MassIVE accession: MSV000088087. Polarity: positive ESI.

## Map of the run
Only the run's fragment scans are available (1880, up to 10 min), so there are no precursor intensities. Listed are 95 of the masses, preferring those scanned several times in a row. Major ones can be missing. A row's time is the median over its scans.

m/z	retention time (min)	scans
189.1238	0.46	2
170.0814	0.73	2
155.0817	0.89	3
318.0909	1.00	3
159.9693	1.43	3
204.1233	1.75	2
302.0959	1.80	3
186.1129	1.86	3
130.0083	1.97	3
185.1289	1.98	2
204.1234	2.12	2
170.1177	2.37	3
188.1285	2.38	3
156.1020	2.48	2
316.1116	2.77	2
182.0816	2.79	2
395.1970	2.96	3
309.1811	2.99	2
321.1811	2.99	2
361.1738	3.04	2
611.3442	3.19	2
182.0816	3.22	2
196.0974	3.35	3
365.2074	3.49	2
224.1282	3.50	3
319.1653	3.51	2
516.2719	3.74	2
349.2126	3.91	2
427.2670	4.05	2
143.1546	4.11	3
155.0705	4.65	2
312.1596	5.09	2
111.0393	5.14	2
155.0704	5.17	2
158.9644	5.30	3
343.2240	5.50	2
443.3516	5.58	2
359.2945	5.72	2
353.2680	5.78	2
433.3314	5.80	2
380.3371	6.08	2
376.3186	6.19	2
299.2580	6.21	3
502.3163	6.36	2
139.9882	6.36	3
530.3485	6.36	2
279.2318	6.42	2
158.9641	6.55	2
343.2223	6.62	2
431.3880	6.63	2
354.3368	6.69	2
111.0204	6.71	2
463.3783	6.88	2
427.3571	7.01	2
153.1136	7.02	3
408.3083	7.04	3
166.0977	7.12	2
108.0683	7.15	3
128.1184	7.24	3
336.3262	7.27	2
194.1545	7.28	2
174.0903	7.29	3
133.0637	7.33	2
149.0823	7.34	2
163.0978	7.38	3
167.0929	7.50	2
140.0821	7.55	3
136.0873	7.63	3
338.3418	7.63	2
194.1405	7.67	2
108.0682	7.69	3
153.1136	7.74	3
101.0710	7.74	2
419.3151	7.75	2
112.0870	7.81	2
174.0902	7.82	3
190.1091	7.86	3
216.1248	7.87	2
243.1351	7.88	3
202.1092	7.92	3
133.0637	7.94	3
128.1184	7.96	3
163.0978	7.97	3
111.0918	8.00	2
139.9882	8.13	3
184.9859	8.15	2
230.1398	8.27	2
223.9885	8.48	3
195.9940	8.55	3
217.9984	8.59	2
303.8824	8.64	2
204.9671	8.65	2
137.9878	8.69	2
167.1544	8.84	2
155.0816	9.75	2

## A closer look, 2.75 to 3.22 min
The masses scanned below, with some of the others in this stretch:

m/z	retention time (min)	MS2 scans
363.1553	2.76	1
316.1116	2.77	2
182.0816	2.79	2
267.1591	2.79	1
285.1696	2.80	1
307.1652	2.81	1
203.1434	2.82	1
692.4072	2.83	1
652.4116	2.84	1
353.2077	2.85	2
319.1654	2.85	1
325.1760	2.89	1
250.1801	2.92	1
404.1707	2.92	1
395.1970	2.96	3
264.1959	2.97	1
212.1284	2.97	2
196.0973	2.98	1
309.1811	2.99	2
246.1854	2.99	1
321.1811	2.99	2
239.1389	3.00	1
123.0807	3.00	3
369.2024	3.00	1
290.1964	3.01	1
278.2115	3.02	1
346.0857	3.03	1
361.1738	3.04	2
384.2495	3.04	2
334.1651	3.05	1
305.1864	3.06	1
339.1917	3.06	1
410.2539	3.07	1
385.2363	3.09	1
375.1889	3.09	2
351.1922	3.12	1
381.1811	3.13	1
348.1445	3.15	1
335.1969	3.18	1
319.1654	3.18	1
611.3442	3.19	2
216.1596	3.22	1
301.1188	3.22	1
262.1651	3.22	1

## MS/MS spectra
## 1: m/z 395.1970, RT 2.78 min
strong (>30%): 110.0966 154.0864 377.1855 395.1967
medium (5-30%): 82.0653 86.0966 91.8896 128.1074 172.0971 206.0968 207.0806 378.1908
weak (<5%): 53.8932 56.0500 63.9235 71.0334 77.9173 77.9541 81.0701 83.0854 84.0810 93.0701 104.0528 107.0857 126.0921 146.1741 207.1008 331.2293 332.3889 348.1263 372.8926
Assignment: C23H27N2O4+; most likely C23H26N2O4 as [M+H]+. No structure assigned.
Peak formulas, by exact mass: 56.0500 C3H6N+ | 81.0701 C6H9+ | 82.0653 C5H8N+ | 83.0854 C6H11+ | 84.0810 C5H10N+ | 86.0966 C5H12N+ | 93.0701 C7H9+ | 107.0857 C8H11+ | 110.0966 C7H12N+ | 126.0921 C7H12NO+ | 128.1074 C7H14NO+ | 154.0864 C8H12NO2+ | 172.0971 C8H14NO3+ | 206.0968 C15H12N+ (C8H15NO4 lost) | 207.0806 C15H11O+ (C8H16N2O3 lost) | 377.1855 C23H25N2O3+ (H2O lost) | 395.1967 precursor
Chance of each structure for C23H26N2O4 [M+H]+: O=C(OC1C[N+]2([O-])CCC1CC2)N1CC(O)c2ccccc2C1c1ccccc1: 5% | O=C(OC1CN2CCC1CC2)N1CC(O)c2ccccc2C1(O)c1ccccc1 (in silico): 5% | O=C(OC1CN2CCC1CC2)N1CC(O)c2ccccc2C1c1ccccc1O (in silico): 4% | O=C(OC1CN2CCC1CC2)N1CC(O)c2ccc(O)cc2C1c1ccccc1 (in silico): 4% | none of these: 82%

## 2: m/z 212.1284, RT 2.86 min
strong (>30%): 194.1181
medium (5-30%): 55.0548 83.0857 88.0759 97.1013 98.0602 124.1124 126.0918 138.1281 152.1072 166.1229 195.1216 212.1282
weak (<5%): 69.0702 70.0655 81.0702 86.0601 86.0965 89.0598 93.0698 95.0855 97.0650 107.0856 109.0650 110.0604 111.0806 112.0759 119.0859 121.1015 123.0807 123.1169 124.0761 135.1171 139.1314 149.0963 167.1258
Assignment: C11H18NO3+; most likely C11H17NO3 as [M+H]+. No structure assigned.
Peak formulas, by exact mass: 55.0548 C4H7+ (C7H11NO3 lost) | 83.0857 C6H11+ (C5H7NO3 lost) | 88.0759 C4H10NO+ (C7H8O2 lost) | 97.1013 C7H13+ (C4H5NO3 lost) | 98.0602 C5H8NO+ (C6H10O2 lost) | 124.1124 C8H14N+ (C3H4O3 lost) | 126.0918 C7H12NO+ (C4H6O2 lost) | 138.1281 C9H16N+ (C2H2O3 lost) | 152.1072 C9H14NO+ (C2H4O2 lost) | 166.1229 C10H16NO+ (CH2O2 lost) | 194.1181 C11H16NO2+ (H2O lost) | 212.1282 precursor

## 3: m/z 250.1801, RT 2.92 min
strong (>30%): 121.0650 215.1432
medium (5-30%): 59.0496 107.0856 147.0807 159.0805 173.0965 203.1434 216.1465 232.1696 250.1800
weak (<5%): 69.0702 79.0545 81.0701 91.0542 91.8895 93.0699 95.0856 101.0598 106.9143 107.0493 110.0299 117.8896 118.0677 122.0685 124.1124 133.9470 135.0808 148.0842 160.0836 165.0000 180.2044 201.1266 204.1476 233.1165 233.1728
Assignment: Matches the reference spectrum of N,N-Didesmethylvenlafaxine. Formula C15H23NO2, ion [M+H]+, structure COc1ccc(C(CN)C2(O)CCCCC2)cc1. Compound class: Benzenoids / Phenol ethers.
Peak formulas, by exact mass: 121.0650 C8H9O+ (C7H15NO lost) | 124.1124 C8H14N+ (C7H10O2 lost) | 135.0808 C9H11O+ (C6H13NO lost) | 147.0807 C10H11O+ (C5H13NO lost) | 173.0965 C12H13O+ | 203.1434 C14H19O+ (CH5NO lost) | 215.1432 C15H19O+ (H2O + NH3 lost) | 232.1696 C15H22NO+ (H2O lost) | 250.1800 precursor

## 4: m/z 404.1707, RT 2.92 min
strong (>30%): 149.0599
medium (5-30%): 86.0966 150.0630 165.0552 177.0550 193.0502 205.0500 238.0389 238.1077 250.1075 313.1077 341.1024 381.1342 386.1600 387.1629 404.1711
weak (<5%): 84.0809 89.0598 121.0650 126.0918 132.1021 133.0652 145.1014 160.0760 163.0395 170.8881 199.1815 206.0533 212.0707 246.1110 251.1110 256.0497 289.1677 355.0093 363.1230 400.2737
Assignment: The ion is C21H26NO7+.
Peak formulas, by exact mass: 84.0809 C5H10N+ | 86.0966 C5H12N+ | 149.0599 C9H9O2+ | 165.0552 C9H9O3+ | 177.0550 C10H9O3+ | 193.0502 C10H9O4+ | 205.0500 C11H9O4+ (C10H17NO3 lost) | 238.1077 C12H16NO4+ (C9H10O3 lost) | 250.1075 C13H16NO4+ (C8H10O3 lost) | 313.1077 C18H17O5+ (C3H9NO2 lost) | 341.1024 C19H17O6+ | 386.1600 C21H24NO6+ (H2O lost) | 404.1711 precursor

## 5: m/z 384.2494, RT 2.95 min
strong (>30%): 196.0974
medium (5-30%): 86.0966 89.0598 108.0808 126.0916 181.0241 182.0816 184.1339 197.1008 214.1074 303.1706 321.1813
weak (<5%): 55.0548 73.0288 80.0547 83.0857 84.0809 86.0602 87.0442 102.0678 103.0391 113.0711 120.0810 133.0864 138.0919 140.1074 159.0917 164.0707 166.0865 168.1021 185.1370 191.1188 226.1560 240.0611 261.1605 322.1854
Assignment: Ion formula probably C19H34N3O5+.
Peak formulas, by exact mass: 86.0966 C5H12N+ | 108.0808 C7H10N+ | 126.0916 C7H12NO+ | 181.0241 C7H5N2O4+ | 182.0816 C9H12NO3+ | 184.1339 C10H18NO2+ | 196.0974 C10H14NO3+ (C9H20N2O2 lost) | 214.1074 C10H16NO4+ (C9H18N2O lost) | 303.1706 C17H23N2O3+ | 321.1813 C17H25N2O4+

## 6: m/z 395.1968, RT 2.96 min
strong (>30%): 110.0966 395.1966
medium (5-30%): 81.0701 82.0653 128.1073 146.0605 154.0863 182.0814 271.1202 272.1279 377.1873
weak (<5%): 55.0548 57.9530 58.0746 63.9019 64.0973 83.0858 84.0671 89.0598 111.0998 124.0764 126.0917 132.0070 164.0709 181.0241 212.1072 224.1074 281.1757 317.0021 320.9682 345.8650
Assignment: C23H27N2O4+; most likely C23H26N2O4 as [M+H]+. No structure assigned.
Peak formulas, by exact mass: 55.0548 C4H7+ | 81.0701 C6H9+ | 82.0653 C5H8N+ | 110.0966 C7H12N+ | 126.0917 C7H12NO+ | 128.1073 C7H14NO+ | 146.0605 C9H8NO+ | 154.0863 C8H12NO2+ | 164.0709 C9H10NO2+ | 181.0241 C7H5N2O4+ | 182.0814 C9H12NO3+ | 212.1072 C14H14NO+ (C9H13NO3 lost) | 224.1074 C15H14NO+ (C8H13NO3 lost) | 271.1202 C16H17NO3+• | 272.1279 C16H18NO3+ (C7H9NO lost) | 377.1873 C23H25N2O3+ (H2O lost) | 395.1966 precursor
Chance of each structure for C23H26N2O4 [M+H]+: O=C(O)c1cccc(CNC(C(=O)OC2CN3CCC2CC3)c2ccccc2)c1: 7% | O=C(O)c1ccc(CNC(C(=O)OC2CN3CCC2CC3)c2ccccc2)cc1: 3% | none of these: 90%

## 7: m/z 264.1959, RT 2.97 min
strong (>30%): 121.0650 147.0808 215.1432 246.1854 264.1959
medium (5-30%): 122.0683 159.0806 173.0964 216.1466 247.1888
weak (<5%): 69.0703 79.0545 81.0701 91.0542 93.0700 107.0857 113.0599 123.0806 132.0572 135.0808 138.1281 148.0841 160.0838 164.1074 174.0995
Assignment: Neutral formula C16H25NO2 ([M+H]+); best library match N-Desmethylvenlafaxine, SMILES CNCC(c1ccc(OC)cc1)C1(O)CCCCC1. Class: Phenol ethers.
Peak formulas, by exact mass: 91.0542 C7H7+ benzyl/tropylium | 121.0650 C8H9O+ (C8H17NO lost) | 138.1281 C9H16N+ (C7H10O2 lost) | 147.0808 C10H11O+ (C6H15NO lost) | 215.1432 C15H19O+ | 246.1854 C16H24NO+ (H2O lost) | 264.1959 precursor

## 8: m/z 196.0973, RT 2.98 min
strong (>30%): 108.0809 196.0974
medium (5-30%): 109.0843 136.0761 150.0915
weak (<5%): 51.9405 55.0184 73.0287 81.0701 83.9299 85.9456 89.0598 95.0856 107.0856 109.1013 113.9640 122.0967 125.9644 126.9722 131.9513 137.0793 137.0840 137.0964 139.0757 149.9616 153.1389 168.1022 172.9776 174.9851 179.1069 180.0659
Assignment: Ion formula probably C10H14NO3+.
Peak formulas, by exact mass: 108.0809 C7H10N+ (C3H4O3 lost) | 136.0761 C8H10NO+ (C2H4O2 lost) | 150.0915 C9H12NO+ (CH2O2 lost) | 168.1022 C9H14NO2+ (CO lost) | 196.0974 precursor
Chance of each structure for C10H13NO3 [M+H]+: 3-(5-formyl-2,4-dimethyl-1H-pyrrol-3-yl)propanoic acid, Cc1[nH]c(C=O)c(C)c1CCC(=O)O: 14% | none of these: 86%

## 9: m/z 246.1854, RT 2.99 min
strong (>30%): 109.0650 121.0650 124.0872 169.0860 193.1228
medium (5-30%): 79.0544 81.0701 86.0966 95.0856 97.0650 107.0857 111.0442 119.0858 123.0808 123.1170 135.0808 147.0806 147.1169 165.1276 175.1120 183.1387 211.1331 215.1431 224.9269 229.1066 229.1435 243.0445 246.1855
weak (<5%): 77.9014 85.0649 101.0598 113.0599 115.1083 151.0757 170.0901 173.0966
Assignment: The ion is C16H24NO+. Another ion of the same compound would help confirm this.

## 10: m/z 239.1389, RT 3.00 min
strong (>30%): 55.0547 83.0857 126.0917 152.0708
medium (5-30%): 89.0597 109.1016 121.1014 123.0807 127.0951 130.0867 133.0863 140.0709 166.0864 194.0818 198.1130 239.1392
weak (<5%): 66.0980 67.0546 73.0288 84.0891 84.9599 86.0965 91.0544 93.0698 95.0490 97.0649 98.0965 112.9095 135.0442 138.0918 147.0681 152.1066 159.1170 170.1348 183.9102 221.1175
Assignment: The ion is C12H19N2O3+. This scan alone may not settle the call.
Peak formulas, by exact mass: 55.0547 C4H7+ (C8H12N2O3 lost) | 83.0857 C6H11+ (C6H8N2O3 lost) | 93.0698 C7H9+ (C5H10N2O3 lost) | 95.0490 C6H7O+ (C6H12N2O2 lost) | 109.1016 C8H13+ (C4H6N2O3 lost) | 121.1014 C9H13+ (C3H6N2O3 lost) | 123.0807 C8H11O+ (C4H8N2O2 lost) | 126.0917 C7H12NO+ (C5H7NO2 lost) | 130.0867 C6H12NO2+ (C6H7NO lost) | 138.0918 C8H12NO+ (C4H7NO2 lost) | 140.0709 C7H10NO2+ (C5H9NO lost) | 152.0708 C8H10NO2+ (C4H9NO lost) | 166.0864 C9H12NO2+ (C3H7NO lost) | 194.0818 C10H12NO3+ (C2H7N lost) | 198.1130 C10H16NO3+ (C2H3N lost) | 239.1392 precursor
Chance of each structure for C12H18N2O3 [M+H]+: Secobarbital, C=CCC1(C(C)CCC)C(O)=NC(=O)N=C1O: 14% | none of these: 86%

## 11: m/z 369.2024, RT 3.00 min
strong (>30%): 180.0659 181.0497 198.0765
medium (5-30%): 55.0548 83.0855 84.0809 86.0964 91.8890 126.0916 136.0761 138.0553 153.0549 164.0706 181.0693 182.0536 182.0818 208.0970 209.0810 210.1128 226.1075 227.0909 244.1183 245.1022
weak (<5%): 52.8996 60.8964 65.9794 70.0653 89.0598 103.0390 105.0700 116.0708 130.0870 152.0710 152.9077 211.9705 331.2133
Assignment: Candidate ion formulas, none certain: C18H29N2O6+ 0.60. Top candidate: [M+H]+ of C18H28N2O6. Assuming C18H29N2O6+: fragments: 245.1022 C11H17O6+, 244.1183 C11H18NO5+, 227.0909 C11H15O5+, 226.1075 C11H16NO4+, 210.1128 C11H16NO3+, 209.0810 C11H13O4+, 208.0970 C11H14NO3+, 198.0765 C9H12NO4+, 182.0818 C9H12NO3+, 181.0497 C9H9O4+, 180.0659 C9H10NO3+, 164.0706 C9H10NO2+, 153.0549 C8H9O3+, 152.0710 C8H10NO2+, 138.0553 C7H8NO2+, 136.0761 C8H10NO+, 130.0870 C6H12NO2+, 126.0916 C7H12NO+, 116.0708 C5H10NO2+, 105.0700 C8H9+, 103.0390 C4H7O3+, 89.0598 C4H9O2+, 86.0964 C5H12N+, 84.0809 C5H10N+, 83.0855 C6H11+, 70.0653 C4H8N+, 55.0548 C4H7+.

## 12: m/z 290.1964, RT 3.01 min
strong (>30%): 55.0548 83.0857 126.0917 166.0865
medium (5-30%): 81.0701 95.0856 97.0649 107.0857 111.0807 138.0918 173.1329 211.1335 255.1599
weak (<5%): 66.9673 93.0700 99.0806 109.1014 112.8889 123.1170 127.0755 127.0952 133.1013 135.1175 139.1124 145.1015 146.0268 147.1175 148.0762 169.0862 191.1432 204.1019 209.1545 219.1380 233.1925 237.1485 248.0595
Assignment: C14H28NO5+; most likely C14H27NO5 as [M+H]+. No structure assigned. This scan alone may not settle the call.
Peak formulas, by exact mass: 55.0548 C4H7+ | 81.0701 C6H9+ | 83.0857 C6H11+ | 95.0856 C7H11+ (C7H17NO5 lost) | 97.0649 C6H9O+ (C8H19NO4 lost) | 107.0857 C8H11+ | 111.0807 C7H11O+ (C7H17NO4 lost) | 123.1170 C9H15+ (C5H13NO5 lost) | 126.0917 C7H12NO+ (C7H16O4 lost) | 133.1013 C10H13+ | 138.0918 C8H12NO+ | 145.1015 C11H13+ | 173.1329 C13H17+ | 209.1545 C13H21O2+ | 211.1335 C12H19O3+ | 255.1599 C14H23O4+ (H2O + NH3 lost)

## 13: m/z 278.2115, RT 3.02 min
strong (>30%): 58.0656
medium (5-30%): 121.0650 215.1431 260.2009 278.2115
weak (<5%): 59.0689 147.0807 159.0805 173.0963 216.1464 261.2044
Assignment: Putatively Venlafaxine (C17H27NO2, [M+H]+): COc1ccc(C(CN(C)C)C2(O)CCCCC2)cc1 Alternative with the same formula: Zenidolol (Cc1ccc(OCC(O)C(C)NC(C)C)c2c1CCC2). (Benzenoids / Phenol ethers).
Peak formulas, by exact mass: 58.0656 C3H8N+ | 121.0650 C8H9O+ (C9H19NO lost) | 147.0807 C10H11O+ (C7H17NO lost) | 215.1431 C15H19O+ | 260.2009 C17H26NO+ (H2O lost) | 278.2115 precursor

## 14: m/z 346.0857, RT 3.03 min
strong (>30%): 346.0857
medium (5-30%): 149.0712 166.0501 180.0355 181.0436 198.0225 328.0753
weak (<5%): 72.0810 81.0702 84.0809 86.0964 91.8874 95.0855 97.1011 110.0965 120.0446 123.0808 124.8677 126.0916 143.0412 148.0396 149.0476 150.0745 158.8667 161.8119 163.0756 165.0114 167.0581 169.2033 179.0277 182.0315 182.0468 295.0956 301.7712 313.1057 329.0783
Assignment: C16H16N3O4S+; most likely C16H15N3O4S as [M+H]+. No structure assigned. Likely class: Benzimidazoles.
Peak formulas, by exact mass: 120.0446 C7H6NO+ | 148.0396 C8H6NO2+ (C8H10N2O2S lost) | 149.0712 C8H9N2O+ (C8H7NO3S lost) | 166.0501 C8H8NO3+ (C8H8N2OS lost) | 167.0581 C8H9NO3+• | 179.0277 C8H7N2OS+ (C8H9NO3 lost) | 180.0355 C8H8N2OS+• | 181.0436 C8H9N2OS+ (C8H7NO3 lost) | 198.0225 C8H8NO3S+ (C8H8N2O lost) | 328.0753 C16H14N3O3S+ (H2O lost) | 346.0857 precursor
Chance of each structure for C16H15N3O4S [M+H]+: COc1ccc2nc(SCc3[nH]cc(C(=O)O)c(=O)c3C)[nH]c2c1 (in silico): 12% | COc1ccc2nc(SCc3[nH]cc(C)c(=O)c3C(=O)O)[nH]c2c1 (in silico): 5% | none of these: 83%

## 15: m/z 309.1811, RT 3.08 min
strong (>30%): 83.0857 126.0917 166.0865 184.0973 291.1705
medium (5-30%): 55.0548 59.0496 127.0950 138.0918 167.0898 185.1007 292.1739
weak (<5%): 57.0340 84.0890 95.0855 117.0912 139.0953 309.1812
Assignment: Ion formula probably C16H25N2O4+. This scan alone may not settle the call.
Peak formulas, by exact mass: 55.0548 C4H7+ | 59.0496 C3H7O+ | 83.0857 C6H11+ | 117.0912 C6H13O2+ (C10H12N2O2 lost) | 126.0917 C7H12NO+ (C9H13NO3 lost) | 138.0918 C8H12NO+ (C8H13NO3 lost) | 166.0865 C9H12NO2+ (C7H13NO2 lost) | 184.0973 C9H14NO3+ (C7H11NO lost) | 291.1705 C16H23N2O3+ (H2O lost) | 309.1812 precursor

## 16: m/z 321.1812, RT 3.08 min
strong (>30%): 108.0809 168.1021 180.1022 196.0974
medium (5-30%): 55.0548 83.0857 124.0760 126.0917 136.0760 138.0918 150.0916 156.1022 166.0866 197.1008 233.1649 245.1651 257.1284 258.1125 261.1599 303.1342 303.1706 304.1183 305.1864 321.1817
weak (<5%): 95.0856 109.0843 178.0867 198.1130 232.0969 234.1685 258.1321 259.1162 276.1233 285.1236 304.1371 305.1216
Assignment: Ion formula probably C17H25N2O4+.
Peak formulas, by exact mass: 55.0548 C4H7+ | 83.0857 C6H11+ | 108.0809 C7H10N+ | 124.0760 C7H10NO+ (C10H15NO3 lost) | 126.0917 C7H12NO+ (C10H13NO3 lost) | 136.0760 C8H10NO+ (C9H15NO3 lost) | 138.0918 C8H12NO+ (C9H13NO3 lost) | 150.0916 C9H12NO+ (C8H13NO3 lost) | 156.1022 C8H14NO2+ (C9H11NO2 lost) | 166.0866 C9H12NO2+ (C8H13NO2 lost) | 168.1021 C9H14NO2+ (C8H11NO2 lost) | 180.1022 C10H14NO2+ (C7H11NO2 lost) | 196.0974 C10H14NO3+ (C7H11NO lost) | 233.1649 C14H21N2O+ (C3H4O3 lost) | 245.1651 C15H21N2O+ (C2H4O3 lost) | 257.1284 C15H17N2O2+ | 258.1125 C15H16NO3+ | 261.1599 C15H21N2O2+ (C2H4O2 lost) | 303.1706 C17H23N2O3+ (H2O lost) | 321.1817 precursor

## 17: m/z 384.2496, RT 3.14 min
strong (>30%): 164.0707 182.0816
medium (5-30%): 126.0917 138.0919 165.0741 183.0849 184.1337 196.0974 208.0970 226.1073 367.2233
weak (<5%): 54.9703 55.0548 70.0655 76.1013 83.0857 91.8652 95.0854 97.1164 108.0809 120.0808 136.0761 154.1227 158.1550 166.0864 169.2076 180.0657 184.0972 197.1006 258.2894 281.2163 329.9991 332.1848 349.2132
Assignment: Ion formula probably C19H34N3O5+. This scan alone may not settle the call.
Peak formulas, by exact mass: 55.0548 C4H7+ | 126.0917 C7H12NO+ | 136.0761 C8H10NO+ | 138.0919 C8H12NO+ | 164.0707 C9H10NO2+ | 166.0864 C9H12NO2+ | 182.0816 C9H12NO3+ | 184.1337 C10H18NO2+ | 196.0974 C10H14NO3+ (C9H20N2O2 lost) | 208.0970 C11H14NO3+ (C8H20N2O2 lost) | 226.1073 C11H16NO4+ (C8H18N2O lost) | 367.2233 C19H31N2O5+ (NH3 lost)

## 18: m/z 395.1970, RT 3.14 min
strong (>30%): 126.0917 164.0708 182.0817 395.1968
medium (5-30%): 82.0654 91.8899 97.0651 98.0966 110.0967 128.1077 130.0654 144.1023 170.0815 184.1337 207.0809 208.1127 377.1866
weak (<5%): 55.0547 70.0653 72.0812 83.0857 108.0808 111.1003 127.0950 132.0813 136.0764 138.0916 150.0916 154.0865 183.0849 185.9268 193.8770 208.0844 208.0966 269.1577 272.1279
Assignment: C23H27N2O4+; most likely C23H26N2O4 as [M+H]+. No structure assigned.
Peak formulas, by exact mass: 55.0547 C4H7+ | 70.0653 C4H8N+ | 72.0812 C4H10N+ | 82.0654 C5H8N+ | 83.0857 C6H11+ | 97.0651 C6H9O+ | 98.0966 C6H12N+ | 108.0808 C7H10N+ | 110.0967 C7H12N+ | 126.0917 C7H12NO+ | 128.1077 C7H14NO+ | 130.0654 C9H8N+ | 132.0813 C9H10N+ | 136.0764 C8H10NO+ | 138.0916 C8H12NO+ | 144.1023 C7H14NO2+ | 150.0916 C9H12NO+ | 154.0865 C8H12NO2+ | 164.0708 C9H10NO2+ | 170.0815 C8H12NO3+ | 182.0817 C9H12NO3+ | 184.1337 C10H18NO2+ | 207.0809 C15H11O+ (C8H16N2O3 lost) | 208.0966 C11H14NO3+ (C12H13NO lost) | 208.1127 C15H14N+ (C8H13NO4 lost) | 272.1279 C16H18NO3+ (C7H9NO lost) | 377.1866 C23H25N2O3+ (H2O lost) | 395.1968 precursor
Chance of each structure for C23H26N2O4 [M+H]+: O=C(OC1C[N+]2([O-])CCC1CC2)N1CC(O)c2ccccc2C1c1ccccc1: 22% | none of these: 78%

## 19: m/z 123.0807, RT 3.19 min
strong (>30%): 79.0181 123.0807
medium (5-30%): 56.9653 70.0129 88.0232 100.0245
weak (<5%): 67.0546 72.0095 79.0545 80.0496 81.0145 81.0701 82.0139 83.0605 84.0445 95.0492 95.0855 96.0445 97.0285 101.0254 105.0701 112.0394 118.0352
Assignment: C8H11O+; most likely C8H10O as [M+H]+. No structure assigned.

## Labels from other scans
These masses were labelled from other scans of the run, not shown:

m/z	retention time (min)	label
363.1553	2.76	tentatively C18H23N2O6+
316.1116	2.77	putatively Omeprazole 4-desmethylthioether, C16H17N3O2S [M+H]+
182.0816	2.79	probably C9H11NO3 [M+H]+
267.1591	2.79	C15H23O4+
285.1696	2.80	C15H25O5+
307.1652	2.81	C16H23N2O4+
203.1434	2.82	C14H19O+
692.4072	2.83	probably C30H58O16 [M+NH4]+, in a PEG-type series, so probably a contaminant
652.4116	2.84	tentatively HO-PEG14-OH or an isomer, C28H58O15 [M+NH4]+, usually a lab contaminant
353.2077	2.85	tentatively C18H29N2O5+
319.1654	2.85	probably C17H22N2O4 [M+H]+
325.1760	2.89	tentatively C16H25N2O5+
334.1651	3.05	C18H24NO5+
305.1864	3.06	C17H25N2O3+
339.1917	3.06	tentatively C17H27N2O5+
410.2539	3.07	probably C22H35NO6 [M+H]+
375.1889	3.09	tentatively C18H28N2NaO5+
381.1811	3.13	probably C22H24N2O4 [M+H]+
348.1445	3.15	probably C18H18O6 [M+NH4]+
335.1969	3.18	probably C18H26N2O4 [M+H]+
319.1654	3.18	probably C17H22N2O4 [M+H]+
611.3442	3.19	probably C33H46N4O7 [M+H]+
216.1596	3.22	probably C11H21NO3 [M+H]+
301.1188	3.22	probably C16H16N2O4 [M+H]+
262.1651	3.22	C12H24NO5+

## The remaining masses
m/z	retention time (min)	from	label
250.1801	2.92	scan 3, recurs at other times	putatively N,N-Didesmethylvenlafaxine, C15H23NO2 [M+H]+ (perhaps background, or a peak's tail)
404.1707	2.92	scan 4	C21H26NO7+
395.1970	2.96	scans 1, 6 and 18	probably C23H26N2O4 [M+H]+
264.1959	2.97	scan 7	putatively N-Desmethylvenlafaxine, C16H25NO2 [M+H]+
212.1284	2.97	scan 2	probably C11H17NO3 [M+H]+
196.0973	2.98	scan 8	tentatively C10H14NO3+
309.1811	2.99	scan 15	tentatively C16H25N2O4+
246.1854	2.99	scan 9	probably C16H24NO+
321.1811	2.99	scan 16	tentatively C17H25N2O4+
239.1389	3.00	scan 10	probably C12H19N2O3+
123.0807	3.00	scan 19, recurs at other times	probably C8H10O [M+H]+ (perhaps background, or a peak's tail)
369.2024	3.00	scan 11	not assigned
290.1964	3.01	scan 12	probably C14H27NO5 [M+H]+
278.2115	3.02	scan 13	putatively Venlafaxine or an isomer, C17H27NO2 [M+H]+
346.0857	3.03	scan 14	probably C16H15N3O4S [M+H]+
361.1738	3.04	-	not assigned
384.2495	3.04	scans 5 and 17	tentatively C19H34N3O5+
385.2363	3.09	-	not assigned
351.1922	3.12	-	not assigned